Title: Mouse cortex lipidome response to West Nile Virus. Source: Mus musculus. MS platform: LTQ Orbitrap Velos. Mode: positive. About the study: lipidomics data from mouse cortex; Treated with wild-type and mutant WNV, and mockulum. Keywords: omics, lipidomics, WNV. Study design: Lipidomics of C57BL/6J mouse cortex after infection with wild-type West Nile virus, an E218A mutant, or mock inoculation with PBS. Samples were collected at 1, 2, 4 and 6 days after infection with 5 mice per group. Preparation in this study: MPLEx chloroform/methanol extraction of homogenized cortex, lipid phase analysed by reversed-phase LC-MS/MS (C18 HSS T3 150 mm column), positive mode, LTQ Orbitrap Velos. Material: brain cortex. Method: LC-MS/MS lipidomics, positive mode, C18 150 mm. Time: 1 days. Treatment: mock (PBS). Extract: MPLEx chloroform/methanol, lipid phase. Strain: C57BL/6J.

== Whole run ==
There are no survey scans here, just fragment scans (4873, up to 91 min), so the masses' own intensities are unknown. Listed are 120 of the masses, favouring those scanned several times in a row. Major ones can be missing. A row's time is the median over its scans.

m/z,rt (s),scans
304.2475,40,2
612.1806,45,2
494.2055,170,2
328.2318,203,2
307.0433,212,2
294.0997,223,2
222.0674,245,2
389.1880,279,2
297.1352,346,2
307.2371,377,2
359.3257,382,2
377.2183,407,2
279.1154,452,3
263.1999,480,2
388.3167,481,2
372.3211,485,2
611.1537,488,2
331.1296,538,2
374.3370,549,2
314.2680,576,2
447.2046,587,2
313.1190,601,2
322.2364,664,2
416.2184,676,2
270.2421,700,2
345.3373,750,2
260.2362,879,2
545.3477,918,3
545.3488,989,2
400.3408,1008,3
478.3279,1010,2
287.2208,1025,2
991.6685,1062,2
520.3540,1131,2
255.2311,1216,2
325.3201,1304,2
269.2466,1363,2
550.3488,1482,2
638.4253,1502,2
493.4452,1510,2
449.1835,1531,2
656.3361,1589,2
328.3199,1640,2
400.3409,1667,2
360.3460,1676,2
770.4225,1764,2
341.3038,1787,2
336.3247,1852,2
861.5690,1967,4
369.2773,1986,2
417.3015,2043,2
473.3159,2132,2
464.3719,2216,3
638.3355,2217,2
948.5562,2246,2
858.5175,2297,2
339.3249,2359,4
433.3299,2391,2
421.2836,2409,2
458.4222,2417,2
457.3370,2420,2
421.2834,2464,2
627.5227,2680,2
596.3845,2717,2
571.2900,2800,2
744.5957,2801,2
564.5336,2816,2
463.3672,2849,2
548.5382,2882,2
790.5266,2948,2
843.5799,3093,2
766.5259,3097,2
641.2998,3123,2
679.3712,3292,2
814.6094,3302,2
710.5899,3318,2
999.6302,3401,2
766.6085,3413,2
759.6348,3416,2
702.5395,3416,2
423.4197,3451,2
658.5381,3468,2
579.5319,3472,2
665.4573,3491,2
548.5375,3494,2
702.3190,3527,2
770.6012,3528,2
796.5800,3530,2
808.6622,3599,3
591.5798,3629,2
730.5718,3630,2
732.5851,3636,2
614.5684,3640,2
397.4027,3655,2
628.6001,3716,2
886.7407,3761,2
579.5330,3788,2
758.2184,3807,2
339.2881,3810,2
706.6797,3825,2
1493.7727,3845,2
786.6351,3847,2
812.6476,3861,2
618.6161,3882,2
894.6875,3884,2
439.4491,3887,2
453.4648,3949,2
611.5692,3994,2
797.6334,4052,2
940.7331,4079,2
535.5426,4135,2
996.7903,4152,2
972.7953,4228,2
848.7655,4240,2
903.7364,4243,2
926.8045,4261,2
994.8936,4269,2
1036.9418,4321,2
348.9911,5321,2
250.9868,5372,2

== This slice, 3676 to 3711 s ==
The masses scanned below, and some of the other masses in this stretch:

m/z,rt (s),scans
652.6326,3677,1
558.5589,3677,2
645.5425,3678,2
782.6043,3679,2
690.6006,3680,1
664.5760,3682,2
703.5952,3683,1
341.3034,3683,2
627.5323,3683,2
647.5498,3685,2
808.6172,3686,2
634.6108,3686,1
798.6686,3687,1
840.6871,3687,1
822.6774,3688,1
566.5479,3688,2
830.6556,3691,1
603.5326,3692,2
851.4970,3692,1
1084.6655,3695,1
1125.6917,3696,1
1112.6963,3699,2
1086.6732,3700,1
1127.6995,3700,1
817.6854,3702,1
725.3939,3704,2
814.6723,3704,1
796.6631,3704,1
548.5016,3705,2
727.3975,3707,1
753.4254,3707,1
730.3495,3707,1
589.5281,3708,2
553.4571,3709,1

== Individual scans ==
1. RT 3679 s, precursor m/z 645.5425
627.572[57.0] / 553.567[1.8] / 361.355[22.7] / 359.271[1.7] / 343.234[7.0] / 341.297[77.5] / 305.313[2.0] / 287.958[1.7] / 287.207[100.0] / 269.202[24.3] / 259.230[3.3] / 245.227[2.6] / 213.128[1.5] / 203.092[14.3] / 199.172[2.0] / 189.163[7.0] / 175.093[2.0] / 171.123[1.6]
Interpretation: Tentative composition C41H73O5+. This scan alone may not settle the call. Much of the strong signal is not assigned to this ion.

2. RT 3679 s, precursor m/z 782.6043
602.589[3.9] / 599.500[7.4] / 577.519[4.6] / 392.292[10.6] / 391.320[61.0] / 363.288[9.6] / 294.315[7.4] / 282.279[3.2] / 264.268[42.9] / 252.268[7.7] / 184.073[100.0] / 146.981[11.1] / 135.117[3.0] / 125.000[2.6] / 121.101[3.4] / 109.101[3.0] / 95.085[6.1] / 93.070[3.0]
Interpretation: Tentative composition C45H85NO7P+. Estimated probability 0.77.
Peak assignments: m/z 577.519 C37H69O4+; m/z 392.292 C20H43NO4P+; m/z 391.320 C25H43O3+; m/z 363.288 C23H39O3+; m/z 294.315 C20H40N+; m/z 264.268 C18H34N+; m/z 252.268 C17H34N+; m/z 184.073 C5H15NO4P+; m/z 95.085 C7H11+

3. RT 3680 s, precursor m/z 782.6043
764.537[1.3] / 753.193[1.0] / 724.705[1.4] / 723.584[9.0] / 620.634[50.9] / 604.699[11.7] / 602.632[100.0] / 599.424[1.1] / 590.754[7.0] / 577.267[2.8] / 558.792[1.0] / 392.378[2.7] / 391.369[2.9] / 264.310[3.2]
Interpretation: Tentative composition C45H85NO7P+. This scan alone may not settle the call.

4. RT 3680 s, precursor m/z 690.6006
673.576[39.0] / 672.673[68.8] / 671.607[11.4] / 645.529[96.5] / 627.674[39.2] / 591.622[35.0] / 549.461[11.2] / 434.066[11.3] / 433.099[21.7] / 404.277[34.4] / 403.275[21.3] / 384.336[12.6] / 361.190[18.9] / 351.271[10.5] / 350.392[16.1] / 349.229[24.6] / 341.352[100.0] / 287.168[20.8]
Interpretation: Tentative composition C43H80NO5+.

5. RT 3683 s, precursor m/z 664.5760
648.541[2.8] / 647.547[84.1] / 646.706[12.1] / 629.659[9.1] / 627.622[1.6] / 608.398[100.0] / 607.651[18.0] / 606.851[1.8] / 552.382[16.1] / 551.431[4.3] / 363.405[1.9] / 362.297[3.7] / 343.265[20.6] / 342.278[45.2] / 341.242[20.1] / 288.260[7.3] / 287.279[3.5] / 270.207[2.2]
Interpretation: The ion is C41H76NO5+. The selected precursor is its M+2 isotope peak.

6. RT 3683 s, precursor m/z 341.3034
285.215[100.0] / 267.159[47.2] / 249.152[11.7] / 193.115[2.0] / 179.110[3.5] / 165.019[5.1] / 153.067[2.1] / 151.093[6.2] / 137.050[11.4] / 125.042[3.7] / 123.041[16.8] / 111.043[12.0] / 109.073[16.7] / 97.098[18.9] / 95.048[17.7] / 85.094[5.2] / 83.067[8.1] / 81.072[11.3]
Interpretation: The ion is C21H41O3+. This scan alone may not settle the call. Much of the strong signal is not assigned to this ion.

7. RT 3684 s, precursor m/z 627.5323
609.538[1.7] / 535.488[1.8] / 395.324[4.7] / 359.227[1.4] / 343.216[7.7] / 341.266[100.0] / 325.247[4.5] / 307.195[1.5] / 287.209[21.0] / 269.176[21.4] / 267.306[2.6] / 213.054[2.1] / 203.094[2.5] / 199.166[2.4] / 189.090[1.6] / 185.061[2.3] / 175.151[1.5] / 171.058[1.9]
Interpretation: The ion is C41H71O4+. This scan alone may not settle the call.

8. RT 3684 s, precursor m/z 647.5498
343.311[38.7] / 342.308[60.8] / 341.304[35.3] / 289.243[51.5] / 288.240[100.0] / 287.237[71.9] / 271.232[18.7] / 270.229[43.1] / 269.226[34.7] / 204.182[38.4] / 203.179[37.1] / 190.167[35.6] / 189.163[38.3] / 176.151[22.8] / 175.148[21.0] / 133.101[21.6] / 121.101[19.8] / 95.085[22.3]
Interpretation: By mass alone: 133.101 C10H13+, 121.101 C9H13+, 95.085 C7H11+.

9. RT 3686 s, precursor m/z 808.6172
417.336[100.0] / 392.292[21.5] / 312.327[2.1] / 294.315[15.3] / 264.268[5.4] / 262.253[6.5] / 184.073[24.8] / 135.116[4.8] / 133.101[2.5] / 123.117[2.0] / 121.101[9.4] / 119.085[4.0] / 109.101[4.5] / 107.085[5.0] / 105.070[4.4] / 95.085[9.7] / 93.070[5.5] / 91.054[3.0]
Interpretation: The ion is C47H87NO7P+. Estimated probability 0.98.
Peak assignments: m/z 417.336 C27H45O3+; m/z 392.292 C20H43NO4P+; m/z 294.315 C20H40N+; m/z 264.268 C18H34N+; m/z 262.253 C18H32N+; m/z 184.073 C5H15NO4P+; m/z 135.116 C10H15+; m/z 121.101 C9H13+; m/z 109.101 C8H13+; m/z 107.085 C8H11+; m/z 105.070 C8H9+; m/z 95.085 C7H11+; m/z 93.070 C7H9+

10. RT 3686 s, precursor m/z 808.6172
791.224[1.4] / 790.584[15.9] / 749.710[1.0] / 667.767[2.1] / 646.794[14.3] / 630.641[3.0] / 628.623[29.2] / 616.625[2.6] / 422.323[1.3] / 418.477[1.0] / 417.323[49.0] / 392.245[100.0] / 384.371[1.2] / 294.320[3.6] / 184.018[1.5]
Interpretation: The ion is C47H87NO7P+. This scan alone may not settle the call.

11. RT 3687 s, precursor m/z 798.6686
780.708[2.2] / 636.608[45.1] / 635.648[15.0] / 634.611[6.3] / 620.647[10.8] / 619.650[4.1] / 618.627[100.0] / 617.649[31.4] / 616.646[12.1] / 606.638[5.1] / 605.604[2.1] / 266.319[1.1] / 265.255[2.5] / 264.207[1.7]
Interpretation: Tentative composition C47H90NO8+. The selected precursor is its M+2 isotope peak.

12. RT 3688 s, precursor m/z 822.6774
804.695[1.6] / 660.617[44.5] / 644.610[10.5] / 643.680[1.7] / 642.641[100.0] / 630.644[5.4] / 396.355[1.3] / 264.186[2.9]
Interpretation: Tentatively the lipid HexCer 43:3;O2 (C49H91NO8, [M+H]+). This scan alone may not settle the call. Estimated probability 0.67.
Peak assignments: m/z 660.617 C47H80O+•; m/z 642.641 C40H84NO4+

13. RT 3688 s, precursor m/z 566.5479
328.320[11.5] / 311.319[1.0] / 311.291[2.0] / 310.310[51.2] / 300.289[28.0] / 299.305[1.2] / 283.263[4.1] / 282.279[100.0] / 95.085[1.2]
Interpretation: C36H72NO3+; most likely C36H71NO3 as [M+H]+. No structure assigned. Estimated probability 0.99.
Peak assignments: m/z 328.320 C20H42NO2+; m/z 310.310 C20H40NO+; m/z 300.289 C18H38NO2+; m/z 283.263 C18H35O2+; m/z 282.279 C18H36NO+
Chance of each structure for C36H71NO3 [M+H]+: N-hexadecanoyl-N-(2-hydroxyethyl)octadecanamide, CCCCCCCCCCCCCCCCCC(=O)N(CCO)C(=O)CCCCCCCCCCCCCCC, p=6%; CCCCCCCCCCCCCCCCCC(=O)NCCOC(=O)CCCCCCCCCCCCCCC (in silico), p=3%; CCCCCCCCCCCCCCCCCC(=O)OCCNC(=O)CCCCCCCCCCCCCCC (in silico), p=3%; other, p=88%

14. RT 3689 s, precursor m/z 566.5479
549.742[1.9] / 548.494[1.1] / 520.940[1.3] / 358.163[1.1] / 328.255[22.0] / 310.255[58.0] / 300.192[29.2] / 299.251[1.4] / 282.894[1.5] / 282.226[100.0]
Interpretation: The ion is C36H72NO3+. This scan alone may not settle the call. Much of the strong signal is not assigned to this ion.

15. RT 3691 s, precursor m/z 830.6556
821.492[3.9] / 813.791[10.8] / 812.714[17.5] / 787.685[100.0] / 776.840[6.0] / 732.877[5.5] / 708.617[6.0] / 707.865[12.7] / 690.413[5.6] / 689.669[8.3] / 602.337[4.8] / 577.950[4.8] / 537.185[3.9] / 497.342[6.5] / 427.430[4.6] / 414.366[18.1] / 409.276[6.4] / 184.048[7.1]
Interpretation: Tentative composition C47H93NO8P+. This scan alone may not settle the call.

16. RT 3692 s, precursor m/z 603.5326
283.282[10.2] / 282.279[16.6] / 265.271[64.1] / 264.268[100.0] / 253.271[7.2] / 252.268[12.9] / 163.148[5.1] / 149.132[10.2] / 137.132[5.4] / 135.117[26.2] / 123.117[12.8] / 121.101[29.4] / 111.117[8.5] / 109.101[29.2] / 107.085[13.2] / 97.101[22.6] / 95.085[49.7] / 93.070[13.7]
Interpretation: Tentative composition C39H71O4+. This scan alone may not settle the call. Estimated probability 0.75.
Peak assignments: m/z 163.148 C12H19+; m/z 149.132 C11H17+; m/z 137.132 C10H17+; m/z 135.117 C10H15+; m/z 123.117 C9H15+; m/z 121.101 C9H13+; m/z 111.117 C8H15+; m/z 109.101 C8H13+; m/z 107.085 C8H11+; m/z 97.101 C7H13+; m/z 95.085 C7H11+; m/z 93.070 C7H9+

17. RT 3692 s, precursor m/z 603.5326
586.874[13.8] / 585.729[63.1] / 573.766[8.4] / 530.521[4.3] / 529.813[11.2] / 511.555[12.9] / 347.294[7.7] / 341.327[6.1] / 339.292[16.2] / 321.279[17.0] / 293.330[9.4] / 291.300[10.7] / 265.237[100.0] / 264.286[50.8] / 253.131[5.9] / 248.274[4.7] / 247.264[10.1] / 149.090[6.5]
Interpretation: Tentative composition C39H71O4+.

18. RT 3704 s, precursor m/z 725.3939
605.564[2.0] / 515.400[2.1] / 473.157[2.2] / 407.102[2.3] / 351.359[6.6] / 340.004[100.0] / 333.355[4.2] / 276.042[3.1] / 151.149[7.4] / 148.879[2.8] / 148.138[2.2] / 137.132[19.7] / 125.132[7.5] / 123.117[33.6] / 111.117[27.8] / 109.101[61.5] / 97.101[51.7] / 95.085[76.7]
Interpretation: By mass alone: 151.149 C11H19+, 137.132 C10H17+, 125.132 C9H17+, 123.117 C9H15+, 111.117 C8H15+, 109.101 C8H13+, 97.101 C7H13+, 95.085 C7H11+.

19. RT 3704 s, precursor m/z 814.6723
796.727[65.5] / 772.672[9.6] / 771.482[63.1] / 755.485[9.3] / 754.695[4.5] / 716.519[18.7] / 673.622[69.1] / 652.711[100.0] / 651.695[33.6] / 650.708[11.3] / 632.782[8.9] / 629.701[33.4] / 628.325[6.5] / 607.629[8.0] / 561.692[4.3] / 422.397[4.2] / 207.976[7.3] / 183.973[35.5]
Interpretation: Tentative composition C47H92NO9+. Another ion of the same compound would help confirm this.

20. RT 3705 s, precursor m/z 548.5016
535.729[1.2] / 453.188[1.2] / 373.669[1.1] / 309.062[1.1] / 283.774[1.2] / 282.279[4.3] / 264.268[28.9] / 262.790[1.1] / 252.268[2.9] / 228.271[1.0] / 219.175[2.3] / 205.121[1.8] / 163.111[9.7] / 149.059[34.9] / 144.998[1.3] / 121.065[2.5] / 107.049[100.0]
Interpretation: Tentative composition C35H66NO3+. Estimated probability 0.76.
Peak assignments: m/z 282.279 C18H36NO+; m/z 264.268 C18H34N+; m/z 163.111 C11H15O+; m/z 149.059 C9H9O2+; m/z 107.049 C7H7O+

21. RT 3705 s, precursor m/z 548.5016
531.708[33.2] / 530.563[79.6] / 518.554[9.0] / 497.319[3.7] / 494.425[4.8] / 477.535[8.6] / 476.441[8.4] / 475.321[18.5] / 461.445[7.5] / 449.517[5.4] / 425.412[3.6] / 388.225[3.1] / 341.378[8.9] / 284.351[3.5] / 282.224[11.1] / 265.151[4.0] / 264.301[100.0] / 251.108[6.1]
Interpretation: Tentative composition C35H66NO3+. This scan alone may not settle the call. Much of the strong signal is not assigned to this ion.

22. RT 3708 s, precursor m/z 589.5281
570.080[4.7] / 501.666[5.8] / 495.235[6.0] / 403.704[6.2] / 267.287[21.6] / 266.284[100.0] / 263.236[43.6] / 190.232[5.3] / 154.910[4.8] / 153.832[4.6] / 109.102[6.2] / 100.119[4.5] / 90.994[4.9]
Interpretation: Tentative composition C37H69N2O3+. Another ion of the same compound would help confirm this. Estimated probability 0.71.
Peak assignments: m/z 266.284 C18H36N+; m/z 263.236 C18H31O+; m/z 109.102 C8H13+

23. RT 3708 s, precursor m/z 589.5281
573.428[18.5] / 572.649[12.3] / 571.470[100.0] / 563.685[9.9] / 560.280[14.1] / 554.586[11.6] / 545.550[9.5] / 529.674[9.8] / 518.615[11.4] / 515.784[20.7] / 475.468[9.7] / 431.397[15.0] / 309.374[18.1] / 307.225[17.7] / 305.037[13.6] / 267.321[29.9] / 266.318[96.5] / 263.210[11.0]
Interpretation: Tentative composition C37H69N2O3+. Another ion of the same compound would help confirm this.

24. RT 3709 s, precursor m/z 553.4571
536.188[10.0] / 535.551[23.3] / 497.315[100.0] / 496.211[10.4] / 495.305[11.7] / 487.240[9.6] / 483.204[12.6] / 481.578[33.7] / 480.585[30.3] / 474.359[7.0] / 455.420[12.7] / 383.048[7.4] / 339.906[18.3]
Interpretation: Tentative composition C35H62NaO3+. Another ion of the same compound would help confirm this.

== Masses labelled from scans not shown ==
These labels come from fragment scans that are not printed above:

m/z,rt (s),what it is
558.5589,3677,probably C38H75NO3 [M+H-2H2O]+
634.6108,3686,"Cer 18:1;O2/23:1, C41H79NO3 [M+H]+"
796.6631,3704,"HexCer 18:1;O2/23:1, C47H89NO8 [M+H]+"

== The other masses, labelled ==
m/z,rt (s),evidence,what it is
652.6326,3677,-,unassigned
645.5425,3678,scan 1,tentatively C41H73O5+ (the spectrum may be mixed)
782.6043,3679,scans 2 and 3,tentatively C45H85NO7P+
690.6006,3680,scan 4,tentatively C43H80NO5+
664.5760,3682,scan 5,perhaps an isotope peak of C41H76NO5+
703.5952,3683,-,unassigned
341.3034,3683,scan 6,probably C21H41O3+ (the spectrum may be mixed)
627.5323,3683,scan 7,probably C41H71O4+
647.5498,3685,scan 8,unassigned
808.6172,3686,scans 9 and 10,C47H87NO7P+
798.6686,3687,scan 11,perhaps an isotope peak of C47H90NO8+
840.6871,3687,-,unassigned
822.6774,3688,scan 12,"tentatively HexCer 43:3;O2, C49H91NO8 [M+H]+"
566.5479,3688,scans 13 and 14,probably C36H71NO3 [M+H]+
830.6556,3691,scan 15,tentatively C47H93NO8P+
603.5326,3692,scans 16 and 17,tentatively C39H71O4+
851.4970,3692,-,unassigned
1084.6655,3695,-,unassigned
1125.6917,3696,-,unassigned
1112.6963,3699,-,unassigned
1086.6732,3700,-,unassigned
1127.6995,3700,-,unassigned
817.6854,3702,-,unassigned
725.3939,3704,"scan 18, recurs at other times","unassigned (perhaps background, or a peak's tail)"
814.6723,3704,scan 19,tentatively C47H92NO9+
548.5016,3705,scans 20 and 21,tentatively C35H66NO3+
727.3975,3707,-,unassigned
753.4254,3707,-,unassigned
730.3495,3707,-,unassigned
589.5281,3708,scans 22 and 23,tentatively C37H69N2O3+
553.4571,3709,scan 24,tentatively C35H62NaO3+